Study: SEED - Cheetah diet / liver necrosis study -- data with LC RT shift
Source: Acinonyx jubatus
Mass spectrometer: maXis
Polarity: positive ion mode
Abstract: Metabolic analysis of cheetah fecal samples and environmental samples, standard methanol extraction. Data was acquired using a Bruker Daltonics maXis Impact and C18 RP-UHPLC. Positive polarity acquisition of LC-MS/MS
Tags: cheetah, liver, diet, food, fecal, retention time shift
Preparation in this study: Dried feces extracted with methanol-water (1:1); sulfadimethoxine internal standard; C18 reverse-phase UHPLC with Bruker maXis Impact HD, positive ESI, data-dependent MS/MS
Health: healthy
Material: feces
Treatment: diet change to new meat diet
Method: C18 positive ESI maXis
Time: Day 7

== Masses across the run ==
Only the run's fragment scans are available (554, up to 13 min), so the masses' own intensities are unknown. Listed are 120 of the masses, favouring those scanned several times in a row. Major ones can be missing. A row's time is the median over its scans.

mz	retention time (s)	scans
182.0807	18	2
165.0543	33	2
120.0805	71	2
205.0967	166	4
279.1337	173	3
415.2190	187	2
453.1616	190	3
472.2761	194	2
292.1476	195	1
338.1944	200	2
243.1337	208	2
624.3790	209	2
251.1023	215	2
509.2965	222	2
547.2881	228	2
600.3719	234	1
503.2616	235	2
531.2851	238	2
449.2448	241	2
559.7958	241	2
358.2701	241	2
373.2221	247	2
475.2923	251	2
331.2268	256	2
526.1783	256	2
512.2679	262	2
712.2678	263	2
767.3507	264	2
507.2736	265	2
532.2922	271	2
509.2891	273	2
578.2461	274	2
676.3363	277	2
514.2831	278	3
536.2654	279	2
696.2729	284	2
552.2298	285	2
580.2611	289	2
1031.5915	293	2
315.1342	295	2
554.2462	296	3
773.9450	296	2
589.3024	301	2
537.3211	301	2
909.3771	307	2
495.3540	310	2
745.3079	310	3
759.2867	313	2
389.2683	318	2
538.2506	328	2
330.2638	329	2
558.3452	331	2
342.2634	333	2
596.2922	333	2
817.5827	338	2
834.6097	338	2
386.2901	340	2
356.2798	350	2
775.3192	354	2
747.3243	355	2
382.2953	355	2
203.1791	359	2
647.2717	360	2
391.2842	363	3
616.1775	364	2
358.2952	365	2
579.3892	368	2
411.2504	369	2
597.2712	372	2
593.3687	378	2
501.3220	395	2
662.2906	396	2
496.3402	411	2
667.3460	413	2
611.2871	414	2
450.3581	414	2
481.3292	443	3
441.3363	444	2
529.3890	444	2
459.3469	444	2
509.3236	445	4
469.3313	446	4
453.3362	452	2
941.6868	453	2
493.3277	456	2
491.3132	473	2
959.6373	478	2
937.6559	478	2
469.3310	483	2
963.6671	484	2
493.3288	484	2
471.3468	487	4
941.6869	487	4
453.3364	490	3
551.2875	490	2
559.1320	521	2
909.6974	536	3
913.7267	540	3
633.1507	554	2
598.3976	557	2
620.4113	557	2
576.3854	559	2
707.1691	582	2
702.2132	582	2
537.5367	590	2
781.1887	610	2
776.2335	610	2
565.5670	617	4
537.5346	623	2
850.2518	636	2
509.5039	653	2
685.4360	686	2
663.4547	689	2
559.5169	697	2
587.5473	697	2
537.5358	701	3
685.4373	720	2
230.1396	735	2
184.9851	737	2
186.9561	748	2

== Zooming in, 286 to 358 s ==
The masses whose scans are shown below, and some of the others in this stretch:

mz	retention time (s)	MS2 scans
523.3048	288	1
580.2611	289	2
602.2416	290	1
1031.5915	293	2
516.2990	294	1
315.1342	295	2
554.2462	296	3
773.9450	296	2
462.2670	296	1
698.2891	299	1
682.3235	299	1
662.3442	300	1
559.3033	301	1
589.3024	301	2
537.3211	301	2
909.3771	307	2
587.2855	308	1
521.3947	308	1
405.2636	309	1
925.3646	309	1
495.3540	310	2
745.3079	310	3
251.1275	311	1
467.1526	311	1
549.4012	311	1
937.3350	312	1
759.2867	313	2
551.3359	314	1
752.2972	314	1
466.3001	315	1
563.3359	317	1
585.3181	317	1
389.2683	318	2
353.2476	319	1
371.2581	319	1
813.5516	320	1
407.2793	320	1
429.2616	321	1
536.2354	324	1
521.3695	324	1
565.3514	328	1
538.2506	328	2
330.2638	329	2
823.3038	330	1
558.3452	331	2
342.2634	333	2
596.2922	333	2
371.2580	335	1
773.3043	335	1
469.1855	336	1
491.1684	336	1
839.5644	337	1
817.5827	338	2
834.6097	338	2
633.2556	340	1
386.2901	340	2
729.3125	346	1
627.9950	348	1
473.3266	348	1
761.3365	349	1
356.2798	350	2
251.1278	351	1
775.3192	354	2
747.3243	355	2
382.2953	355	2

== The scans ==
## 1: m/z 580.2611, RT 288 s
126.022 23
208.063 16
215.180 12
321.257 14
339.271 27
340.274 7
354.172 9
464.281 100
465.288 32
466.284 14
Level 2: C26H45NO9S2 | [M+H]+ | C(=O)(CCC(C)C1CCC2C3CCC4CC(OS(=O)(=O)O)CCC4(C)C3CC(O)C12C)NCCS(=O)(=O)O Could also be CC(CCC(=O)NCCS(=O)(=O)O)C1CCC2C3C(O)CC4CC(OS(=O)(=O)O)CCC4(C)C3CCC12C.
Peak assignments:
- 126.022 = C2H8NO3S+
- 208.063 = C7H14NO4S+
- 215.180 = C16H23+
- 321.257 = C24H33+
- 339.271 = C21H39OS+
- 354.172 = C18H28NO4S+
- 465.288 = C23H45O7S+

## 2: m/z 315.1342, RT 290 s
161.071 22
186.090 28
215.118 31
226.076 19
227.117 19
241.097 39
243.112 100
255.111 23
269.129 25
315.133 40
The ion is C17H19N2O4+. Confidence 0.96.
Peak assignments:
- 161.071 = C9H9N2O+
- 215.118 = C13H15N2O+
- 227.117 = C14H15N2O+
- 241.097 = C14H13N2O2+
- 243.112 = C14H15N2O2+
- 315.133 = C17H19N2O4+ (precursor)

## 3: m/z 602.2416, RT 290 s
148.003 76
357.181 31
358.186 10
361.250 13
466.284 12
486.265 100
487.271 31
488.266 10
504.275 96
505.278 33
Comes out with scan 1, and the two masses fit one molecule, C26H45NO9S2, as [M+H]+ there and [M+Na]+ here. C26H45NO9S2, [M+Na]+, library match (level 2). SMILES CC(CCC(=O)NCCS(=O)(=O)O)C1CCC2C3CCC4CC(OS(=O)(=O)O)CCC4(C)C3CC(O)C12C No standard was run, so an isomer is possible.
Peak assignments:
- 504.275 = C26H43NNaO5S+

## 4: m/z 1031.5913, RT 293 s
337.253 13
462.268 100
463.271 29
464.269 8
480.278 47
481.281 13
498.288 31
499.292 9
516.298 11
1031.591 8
The ion is C52H91N2O14S2+. Confidence 1.00.
Peak assignments:
- 337.253 = C24H33O+
- 516.298 = C26H46NO7S+
- 1031.591 = C52H91N2O14S2+ (precursor)

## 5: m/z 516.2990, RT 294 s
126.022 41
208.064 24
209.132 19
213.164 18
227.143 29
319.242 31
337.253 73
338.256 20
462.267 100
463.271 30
Taurocholic acid, C26H45NO7S, [M+H]+, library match (level 2). SMILES C(CC(C)C1CCC2C3C(O)CC4CC(O)CCC4(C)C3CC(O)C12C)C(=O)NCCS(=O)(=O)O Isomers are not excluded.
Peak assignments:
- 126.022 = C2H8NO3S+
- 208.064 = C7H14NO4S+
- 209.132 = C16H17+
- 213.164 = C16H21+
- 227.143 = C16H19O+
- 319.242 = C24H31+
- 337.253 = C24H33O+
- 462.267 = C26H40NO4S+

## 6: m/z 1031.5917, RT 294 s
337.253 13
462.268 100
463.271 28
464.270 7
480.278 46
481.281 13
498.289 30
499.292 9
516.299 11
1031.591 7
Elutes with scan 5, and the two masses fit one molecule, C26H45NO7S, as [M+H]+ there and [2M+H]+ here. The ion is then C52H91N2O14S2+.
Peak assignments:
- 337.253 = C24H33O+
- 1031.591 = C52H91N2O14S2+ (precursor)

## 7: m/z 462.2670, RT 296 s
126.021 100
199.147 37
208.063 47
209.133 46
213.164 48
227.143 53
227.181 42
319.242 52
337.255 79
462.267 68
Tentative composition C26H40NO4S+. May be an in-source fragment. Confidence 0.64.
Peak assignments:
- 126.021 = C2H8NO3S+
- 199.147 = C15H19+
- 208.063 = C7H14NO4S+
- 209.133 = C16H17+
- 213.164 = C16H21+
- 227.143 = C16H19O+
- 319.242 = C24H31+
- 337.255 = C21H37OS+
- 462.267 = C26H40NO4S+ (precursor)

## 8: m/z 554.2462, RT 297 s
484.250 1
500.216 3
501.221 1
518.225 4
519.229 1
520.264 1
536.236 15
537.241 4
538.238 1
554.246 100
Losses from the precursor: H2O to 536.236, 2 H2O to 518.225.

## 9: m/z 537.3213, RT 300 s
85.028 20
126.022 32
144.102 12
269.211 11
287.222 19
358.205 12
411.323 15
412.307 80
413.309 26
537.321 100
Ion C25H49N2O8S+, likely [M+H]+ of C25H48N2O8S; structure open.

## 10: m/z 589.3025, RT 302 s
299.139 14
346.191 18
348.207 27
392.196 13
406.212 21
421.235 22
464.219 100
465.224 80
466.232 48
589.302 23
Ion C33H41N4O6+, likely [M+H]+ of C33H40N4O6; structure open. Confidence 0.87.
Candidates for C33H40N4O6 [M+H]+, with the chance of each:
- CC=C1C(=CC2=NC(=Cc3[nH]c(CC4NC(=O)C(CC)=C4C)c(C)c3CCC(=O)O)C(CCC(=O)O)=C2C)NC(=O)C1C (in silico): 0.13
- none of these: 0.87
Peak assignments:
- 299.139 = C17H19N2O3+
- 346.191 = C22H24N3O+
- 348.207 = C22H26N3O+
- 392.196 = C23H26N3O3+
- 406.212 = C24H28N3O3+
- 465.224 = C26H31N3O5+•
- 466.232 = C26H32N3O5+
- 589.302 = C33H41N4O6+ (precursor)

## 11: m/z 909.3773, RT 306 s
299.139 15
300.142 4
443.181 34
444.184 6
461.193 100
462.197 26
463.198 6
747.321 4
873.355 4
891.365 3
Tentative composition C45H57N4O16+. Confidence 0.59.
Peak assignments:
- 299.139 = C17H19N2O3+
- 443.181 = C23H27N2O7+
- 461.193 = C26H27N3O5+•

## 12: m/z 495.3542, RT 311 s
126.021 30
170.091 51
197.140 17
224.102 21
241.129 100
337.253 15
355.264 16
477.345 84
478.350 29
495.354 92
Ion C26H47N4O5+, likely [M+H]+ of C26H46N4O5; structure open. Confidence 0.74.
Candidates for C26H46N4O5 [M+H]+, with the chance of each:
- Cn1cncc1CC(NC(=O)CCNC(=O)CCCCCCCCCCCCCCCO)C(=O)O (in silico): 0.10
- CCCCCCCCCCCCCC(O)CC(=O)NCCC(=O)NC(Cc1cncn1C)C(=O)O (in silico): 0.08
- none of these: 0.82
Peak assignments:
- 224.102 = C10H14N3O3+
- 241.129 = C10H17N4O3+
- 337.253 = C24H33O+
- 355.264 = C24H35O2+
- 495.354 = C26H47N4O5+ (precursor)

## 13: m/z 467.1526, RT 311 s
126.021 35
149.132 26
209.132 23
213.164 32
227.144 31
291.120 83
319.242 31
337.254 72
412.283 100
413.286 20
The ion is C20H28NaO11+. This scan alone may not settle the call.

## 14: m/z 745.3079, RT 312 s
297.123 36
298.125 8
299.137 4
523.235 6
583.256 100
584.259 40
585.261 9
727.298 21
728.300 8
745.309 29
Ion C39H45N4O11+, likely [M+H]+ of C39H44N4O11; structure open. Confidence 0.92.
Peak assignments:
- 297.123 = C17H17N2O3+
- 727.298 = C39H43N4O10+
- 745.309 = C39H45N4O11+ (precursor)

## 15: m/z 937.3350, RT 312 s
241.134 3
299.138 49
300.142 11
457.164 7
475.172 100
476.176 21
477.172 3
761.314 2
Tentatively Bilirubin diglucuronide, C=CC1=C(C)C(=Cc2[nH]c(Cc3[nH]c(C=C4NC(=O)C(C)=C4C=C)c(C)c3CCC(=O)OC3OC(C(=O)O)C(O)C(O)C3O)c(CCC(=O)OC3OC(C(=O)O)C(O)C(O)C3O)c2C)NC1=O or a related isomer (C45H52N4O18, [M+H]+). Confidence 0.52.
Candidates for C45H52N4O18 [M+H]+, with the chance of each:
- Bilirubin diglucuronide, C=CC1=C(C)C(=Cc2[nH]c(Cc3[nH]c(C=C4NC(=O)C(C)=C4C=C)c(C)c3CCC(=O)OC3OC(C(=O)O)C(O)C(O)C3O)c(CCC(=O)OC3OC(C(=O)O)C(O)C(O)C3O)c2C)NC1=O: 0.30
- C=CC1=C(C)C(OC(=O)C2OC(O)C(O)C(O)C2O)=NC1=Cc1[nH]c(Cc2[nH]c(C=C3N=C(OC(=O)C4OC(O)C(O)C(O)C4O)C(C=C)=C3C)c(C)c2CCC(=O)O)c(CCC(=O)O)c1C: 0.04
- none of these: 0.66
Peak assignments:
- 299.138 = C17H19N2O3+
- 475.172 = C23H27N2O9+

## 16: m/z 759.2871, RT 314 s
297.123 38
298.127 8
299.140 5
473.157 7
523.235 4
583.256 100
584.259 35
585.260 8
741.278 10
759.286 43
Ion C39H43N4O12+, likely [M+H]+ of C39H42N4O12; structure open. Confidence 0.79.
Peak assignments:
- 297.123 = C17H17N2O3+
- 523.235 = C36H31N2O2+
- 759.286 = C39H43N4O12+ (precursor)

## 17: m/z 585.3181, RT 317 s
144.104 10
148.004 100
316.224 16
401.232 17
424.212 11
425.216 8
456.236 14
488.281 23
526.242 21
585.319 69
Tentative composition C27H50N2NaO8S+. Confidence 0.65.
Candidates for C27H50N2O8S [M+Na]+, with the chance of each:
- C[N+](C)(C)CC(CC(=O)[O-])OC(=O)CCCCCCCC=CCCCCCCCC(=O)NCCS(=O)(=O)O (in silico): 0.15
- none of these: 0.85
Peak assignments:
- 148.004 = C2H7NNaO3S+
- 316.224 = C18H31NNaO2+
- 424.212 = C20H35NNaO5S+
- 526.242 = C24H41NNaO8S+
- 585.319 = C27H50N2NaO8S+ (precursor)

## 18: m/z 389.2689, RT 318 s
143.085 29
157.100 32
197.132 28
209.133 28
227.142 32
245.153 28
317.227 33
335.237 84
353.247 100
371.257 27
The ion is C24H37O4+. Confidence 1.00. Class: Steroids and steroid derivatives.
Peak assignments:
- 143.085 = C11H11+
- 157.100 = C12H13+
- 197.132 = C15H17+
- 209.133 = C16H17+
- 227.142 = C16H19O+
- 245.153 = C16H21O2+
- 317.227 = C24H29+
- 335.237 = C24H31O+
- 353.247 = C24H33O2+
- 371.257 = C24H35O3+

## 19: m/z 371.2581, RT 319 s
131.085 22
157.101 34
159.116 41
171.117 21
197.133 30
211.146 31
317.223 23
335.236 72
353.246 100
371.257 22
The ion is C24H35O3+. Confidence 1.00. Class: Steroids and steroid derivatives. May be an in-source fragment.
Peak assignments:
- 131.085 = C10H11+
- 157.101 = C12H13+
- 159.116 = C12H15+
- 171.117 = C13H15+
- 197.133 = C15H17+
- 335.236 = C24H31O+
- 353.246 = C24H33O2+
- 371.257 = C24H35O3+ (precursor)

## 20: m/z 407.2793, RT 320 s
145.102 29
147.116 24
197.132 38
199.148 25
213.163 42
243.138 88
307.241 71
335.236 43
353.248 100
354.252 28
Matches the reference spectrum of 3-alpha-7-beta-12-keto. Formula C24H38O5, ion [M+H]+, structure CC(CCC(=O)O)C1CCC2C3C(O)CC4CC(O)CCC4(C)C3CC(=O)C12C. No standard was run, so an isomer is possible.
Peak assignments:
- 145.102 = C11H13+
- 147.116 = C11H15+
- 197.132 = C15H17+
- 199.148 = C15H19+
- 213.163 = C16H21+
- 307.241 = C23H31+
- 335.236 = C24H31O+
- 353.248 = C24H33O2+

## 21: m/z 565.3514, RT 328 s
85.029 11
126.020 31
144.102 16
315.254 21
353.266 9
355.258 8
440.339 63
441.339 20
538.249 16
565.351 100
Ion C27H53N2O8S+, likely [M+H]+ of C27H52N2O8S; structure open.

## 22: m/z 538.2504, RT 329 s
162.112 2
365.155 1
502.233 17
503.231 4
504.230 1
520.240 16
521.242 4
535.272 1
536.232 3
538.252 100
Tentative composition C30H34F2N3O4+. This scan alone may not settle the call.

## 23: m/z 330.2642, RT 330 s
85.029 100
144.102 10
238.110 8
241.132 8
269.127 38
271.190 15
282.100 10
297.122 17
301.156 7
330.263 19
[M+H]+ of CAR 11:0, C18H35NO4 (rule-based lipid annotation).
Peak assignments:
- 85.029 = C4H5O2+
- 144.102 = C7H14NO2+
- 271.190 = C15H27O4+
- 330.263 = C18H36NO4+ (precursor)

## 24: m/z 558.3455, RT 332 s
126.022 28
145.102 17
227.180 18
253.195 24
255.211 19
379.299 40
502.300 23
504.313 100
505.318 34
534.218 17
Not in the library, but it fragments like a known compound (CC(CCC(O)C(C)C(=O)NCCS(=O)(=O)O)C1CCC2C3C(O)CC4CC(O)CCC4(C)C3CC(O)C12C) offset by -15.9949 = -O. Likely C29H51NO7S, observed as [M+H]+. The link is tentative.
Peak assignments:
- 126.022 = C2H8NO3S+
- 145.102 = C11H13+
- 227.180 = C17H23+
- 253.195 = C19H25+
- 255.211 = C19H27+
- 379.299 = C27H39O+
- 504.313 = C29H46NO4S+

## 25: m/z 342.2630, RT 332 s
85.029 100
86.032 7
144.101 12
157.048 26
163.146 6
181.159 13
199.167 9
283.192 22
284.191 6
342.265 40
The ion is C19H36NO4+. This scan alone may not settle the call. Confidence 0.97.
Peak assignments:
- 85.029 = C4H5O2+
- 181.159 = C12H21O+
- 342.265 = C19H36NO4+ (precursor)

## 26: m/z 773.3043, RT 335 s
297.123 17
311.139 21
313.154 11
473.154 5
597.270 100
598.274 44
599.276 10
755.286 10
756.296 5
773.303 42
Tentative composition C40H45N4O12+. Confidence 0.59.
Peak assignments:
- 297.123 = C17H17N2O3+
- 311.139 = C18H19N2O3+
- 313.154 = C18H21N2O3+
- 473.154 = C23H25N2O9+
- 597.270 = C34H37N4O6+
- 773.303 = C40H45N4O12+ (precursor)

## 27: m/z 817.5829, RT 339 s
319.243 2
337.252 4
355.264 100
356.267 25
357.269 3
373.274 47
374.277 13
The ion is C48H81O10+.

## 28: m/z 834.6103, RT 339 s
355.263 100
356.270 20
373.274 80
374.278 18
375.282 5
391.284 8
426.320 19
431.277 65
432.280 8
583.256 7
The ion is C48H84NO10+. Confidence 0.97. Class: Steroids and steroid derivatives.
Peak assignments:
- 355.263 = C24H35O2+
- 356.270 = C24H36O2+•
- 373.274 = C24H37O3+
- 391.284 = C24H39O4+
- 426.320 = C24H44NO5+
- 431.277 = C26H39O5+

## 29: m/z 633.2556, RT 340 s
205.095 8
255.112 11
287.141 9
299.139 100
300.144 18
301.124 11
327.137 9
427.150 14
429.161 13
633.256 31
Tentative composition C33H37N4O9+. Confidence 0.66.
Peak assignments:
- 255.112 = C15H15N2O2+
- 299.139 = C17H19N2O3+
- 301.124 = C9H21N2O9+
- 327.137 = C23H19O2+
- 427.150 = C22H23N2O7+
- 429.161 = C17H25N4O9+
- 633.256 = C33H37N4O9+ (precursor)

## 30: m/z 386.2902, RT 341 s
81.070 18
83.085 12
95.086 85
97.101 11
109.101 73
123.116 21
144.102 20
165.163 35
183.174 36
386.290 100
Ion C21H40NO5+, likely [M+H]+ of C21H39NO5; structure open. Confidence 0.85.
Peak assignments:
- 81.070 = C6H9+
- 83.085 = C6H11+
- 95.086 = C7H11+
- 97.101 = C7H13+
- 109.101 = C8H13+
- 123.116 = C9H15+
- 144.102 = C7H14NO2+
- 165.163 = C12H21+
- 183.174 = C12H23O+
- 386.290 = C21H40NO5+ (precursor)

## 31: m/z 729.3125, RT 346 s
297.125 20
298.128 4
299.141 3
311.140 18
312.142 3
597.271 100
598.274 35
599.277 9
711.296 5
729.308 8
Tentative composition C39H45N4O10+. This ion alone may not settle the call. Confidence 0.50.
Peak assignments:
- 297.125 = C20H15N3+•
- 311.140 = C21H17N3+•
- 597.271 = C34H37N4O6+
- 729.308 = C39H45N4O10+ (precursor)

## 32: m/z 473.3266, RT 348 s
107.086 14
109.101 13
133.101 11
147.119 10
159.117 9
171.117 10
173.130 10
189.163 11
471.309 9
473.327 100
The ion is C29H45O5+.

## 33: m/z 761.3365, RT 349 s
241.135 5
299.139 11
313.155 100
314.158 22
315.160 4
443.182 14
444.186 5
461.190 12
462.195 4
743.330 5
Ion C40H49N4O11+, likely [M+H]+ of C40H48N4O11; structure open. Confidence 0.77.
Peak assignments:
- 299.139 = C17H19N2O3+
- 313.155 = C18H21N2O3+
- 443.182 = C26H25N3O4+•
- 461.190 = C23H29N2O8+
- 743.330 = C40H47N4O10+

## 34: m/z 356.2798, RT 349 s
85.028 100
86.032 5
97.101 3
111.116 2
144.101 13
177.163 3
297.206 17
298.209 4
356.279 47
CAR 13:1, C20H37NO4, [M+H]+; acylcarnitine by its class-specific fragments.
Peak assignments:
- 85.028 = C4H5O2+
- 144.101 = C7H14NO2+
- 297.206 = C17H29O4+
- 356.279 = C20H38NO4+ (precursor)

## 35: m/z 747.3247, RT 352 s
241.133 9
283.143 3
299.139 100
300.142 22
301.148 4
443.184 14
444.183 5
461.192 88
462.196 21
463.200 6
Tentatively C=CC1=C(C)C(=Cc2[nH]c(Cc3[nH]c(C=C4NC(=O)C(C)=C4C=C)c(C)c3CCC(=O)OCC3OC(O)C(O)C(O)C3O)c(CCC(=O)O)c2C)NC1=O or a related isomer (C39H46N4O11, [M+H]+). Confidence 0.52.
Candidates for C39H46N4O11 [M+H]+, with the chance of each:
- C=CC1=C(C)C(=Cc2[nH]c(Cc3[nH]c(C=C4NC(=O)C(C)=C4C=C)c(C)c3CCC(=O)OCC3OC(O)C(O)C(O)C3O)c(CCC(=O)O)c2C)NC1=O: 0.08
- C=CC1=C(C)C(=Cc2[nH]c(Cc3[nH]c(C=C4NC(=O)C(C)=C4C=C)c(C)c3CCC(=O)O)c(CCC(=O)OC3OC(CO)C(O)C(O)C3O)c2C)NC1=O: 0.08
- C=CC1=C(C)C(=Cc2[nH]c(Cc3[nH]c(C=C4NC(=O)C(C)=C4C=C)c(C)c3CCC(=O)O)c(CCC(=O)OC3C(O)OC(CO)C(O)C3O)c2C)NC1=O (in silico): 0.03
- none of these: 0.81
Peak assignments:
- 241.133 = C15H17N2O+
- 299.139 = C17H19N2O3+
- 443.184 = C28H27O5+
- 461.192 = C23H29N2O8+

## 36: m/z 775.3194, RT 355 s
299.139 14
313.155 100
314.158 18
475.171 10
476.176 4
Ion C40H47N4O12+, likely [M+H]+ of C40H46N4O12; structure open. Confidence 0.97.
Peak assignments:
- 299.139 = C17H19N2O3+
- 313.155 = C18H21N2O3+
- 475.171 = C23H27N2O9+

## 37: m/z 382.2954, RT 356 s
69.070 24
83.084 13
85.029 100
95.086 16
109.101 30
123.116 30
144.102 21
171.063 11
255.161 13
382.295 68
The ion is C22H40NO4+. Confidence 1.00.
Peak assignments:
- 69.070 = C5H9+
- 85.029 = C4H5O2+
- 95.086 = C7H11+
- 109.101 = C8H13+
- 123.116 = C9H15+
- 144.102 = C7H14NO2+
- 382.295 = C22H40NO4+ (precursor)

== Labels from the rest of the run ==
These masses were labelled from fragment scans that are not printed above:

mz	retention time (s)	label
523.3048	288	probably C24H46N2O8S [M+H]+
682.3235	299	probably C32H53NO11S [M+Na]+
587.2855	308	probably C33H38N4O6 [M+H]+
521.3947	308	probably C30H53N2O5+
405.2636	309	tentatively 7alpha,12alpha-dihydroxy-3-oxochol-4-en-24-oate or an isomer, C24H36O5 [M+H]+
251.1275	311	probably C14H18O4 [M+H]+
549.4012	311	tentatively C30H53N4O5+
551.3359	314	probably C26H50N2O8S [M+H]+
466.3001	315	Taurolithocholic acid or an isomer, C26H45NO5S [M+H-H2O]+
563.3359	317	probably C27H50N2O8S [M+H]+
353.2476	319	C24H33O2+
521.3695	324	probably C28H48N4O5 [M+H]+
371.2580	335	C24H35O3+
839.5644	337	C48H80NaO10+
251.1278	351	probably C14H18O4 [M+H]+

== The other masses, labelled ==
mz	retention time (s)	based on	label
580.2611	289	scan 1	putatively CC(CCC(=O)NCCS(=O)(=O)O)C1CCC2C3CCC4CC(OS(=O)(=O)O)CCC4(C)C3CC(O)C12C or an isomer, C26H45NO9S2 [M+H]+
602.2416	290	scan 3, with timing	probably [M+Na]+ of the molecule that gives 580.2611 (C26H45NO9S2)
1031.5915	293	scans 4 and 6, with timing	probably [2M+H]+ of the molecule that gives 516.2990 (putatively Taurocholic acid)
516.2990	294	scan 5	putatively Taurocholic acid, C26H45NO7S [M+H]+
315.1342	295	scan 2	C17H19N2O4+
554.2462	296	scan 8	unknown
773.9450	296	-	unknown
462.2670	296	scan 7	tentatively C26H40NO4S+
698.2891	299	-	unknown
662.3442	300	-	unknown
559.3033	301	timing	probably [M+Na]+ of the molecule that gives 537.3211 (C25H48N2O8S)
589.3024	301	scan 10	probably C33H40N4O6 [M+H]+
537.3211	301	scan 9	probably C25H48N2O8S [M+H]+
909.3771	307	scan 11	tentatively C45H57N4O16+
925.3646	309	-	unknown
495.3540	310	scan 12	probably C26H46N4O5 [M+H]+
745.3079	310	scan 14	probably C39H44N4O11 [M+H]+
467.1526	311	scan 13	probably C20H28NaO11+
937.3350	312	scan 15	tentatively Bilirubin diglucuronide or an isomer, C45H52N4O18 [M+H]+
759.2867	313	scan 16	probably C39H42N4O12 [M+H]+
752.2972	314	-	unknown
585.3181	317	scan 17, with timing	probably [M+Na]+ of the molecule that gives 563.3359 (C27H50N2O8S)
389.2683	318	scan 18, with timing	probably [M+H-H2O]+ of the molecule that gives 407.2793 (putatively 3-alpha-7-beta-12-keto)
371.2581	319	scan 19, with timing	probably [M+H-2H2O]+ of the molecule that gives 407.2793 (putatively 3-alpha-7-beta-12-keto)
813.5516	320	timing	probably [2M+H]+ of the molecule that gives 407.2793 (putatively 3-alpha-7-beta-12-keto)
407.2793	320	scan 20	putatively 3-alpha-7-beta-12-keto, C24H38O5 [M+H]+
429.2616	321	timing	probably [M+Na]+ of the molecule that gives 407.2793 (putatively 3-alpha-7-beta-12-keto)
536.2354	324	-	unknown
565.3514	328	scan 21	probably C27H52N2O8S [M+H]+
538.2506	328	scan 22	tentatively C30H34F2N3O4+
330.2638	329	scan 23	CAR 11:0, C18H35NO4 [M+H]+
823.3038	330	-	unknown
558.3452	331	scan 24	probably C29H51NO7S [M+H]+
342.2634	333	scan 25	probably C19H36NO4+
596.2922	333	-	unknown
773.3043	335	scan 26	tentatively C40H45N4O12+
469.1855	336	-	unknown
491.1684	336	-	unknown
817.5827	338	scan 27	probably C48H81O10+
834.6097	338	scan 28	C48H84NO10+
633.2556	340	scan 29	tentatively C33H37N4O9+
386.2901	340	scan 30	probably C21H39NO5 [M+H]+
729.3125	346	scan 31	tentatively C39H45N4O10+
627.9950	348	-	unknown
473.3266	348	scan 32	probably C29H45O5+
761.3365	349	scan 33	probably C40H48N4O11 [M+H]+
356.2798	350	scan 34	CAR 13:1, C20H37NO4 [M+H]+
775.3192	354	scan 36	probably C40H46N4O12 [M+H]+
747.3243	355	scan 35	tentatively C=CC1=C(C)C(=Cc2[nH]c(Cc3[nH]c(C=C4NC(=O)C(C)=C4C=C)c(C)c3CCC(=O)OCC3OC(O)C(O)C(O)C3O)c(CCC(=O)O)c2C)NC1=O or an isomer, C39H46N4O11 [M+H]+
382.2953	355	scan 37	C22H40NO4+

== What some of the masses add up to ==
- At 289 s, 2 masses probably come from one molecule, putatively CC(CCC(=O)NCCS(=O)(=O)O)C1CCC2C3CCC4CC(OS(=O)(=O)O)CCC4(C)C3CC(O)C12C or an isomer (C26H45NO9S2): 580.2611 [M+H]+ and 602.2416 [M+Na]+.
- At 294 s, 2 masses probably come from one molecule, putatively Taurocholic acid (C26H45NO7S): 516.2990 [M+H]+ and 1031.5915 [2M+H]+.
- At 301 s, 2 masses probably come from one molecule, C25H48N2O8S: 537.3211 [M+H]+ and 559.3033 [M+Na]+.
- At 317 s, 2 masses probably come from one molecule, C27H50N2O8S: 563.3359 [M+H]+ and 585.3181 [M+Na]+.
- At 320 s, 5 masses probably come from one molecule, putatively 3-alpha-7-beta-12-keto (C24H38O5): 407.2793 [M+H]+, 429.2616 [M+Na]+, 389.2683 [M+H-H2O]+, 371.2581 [M+H-2H2O]+ and 813.5516 [2M+H]+.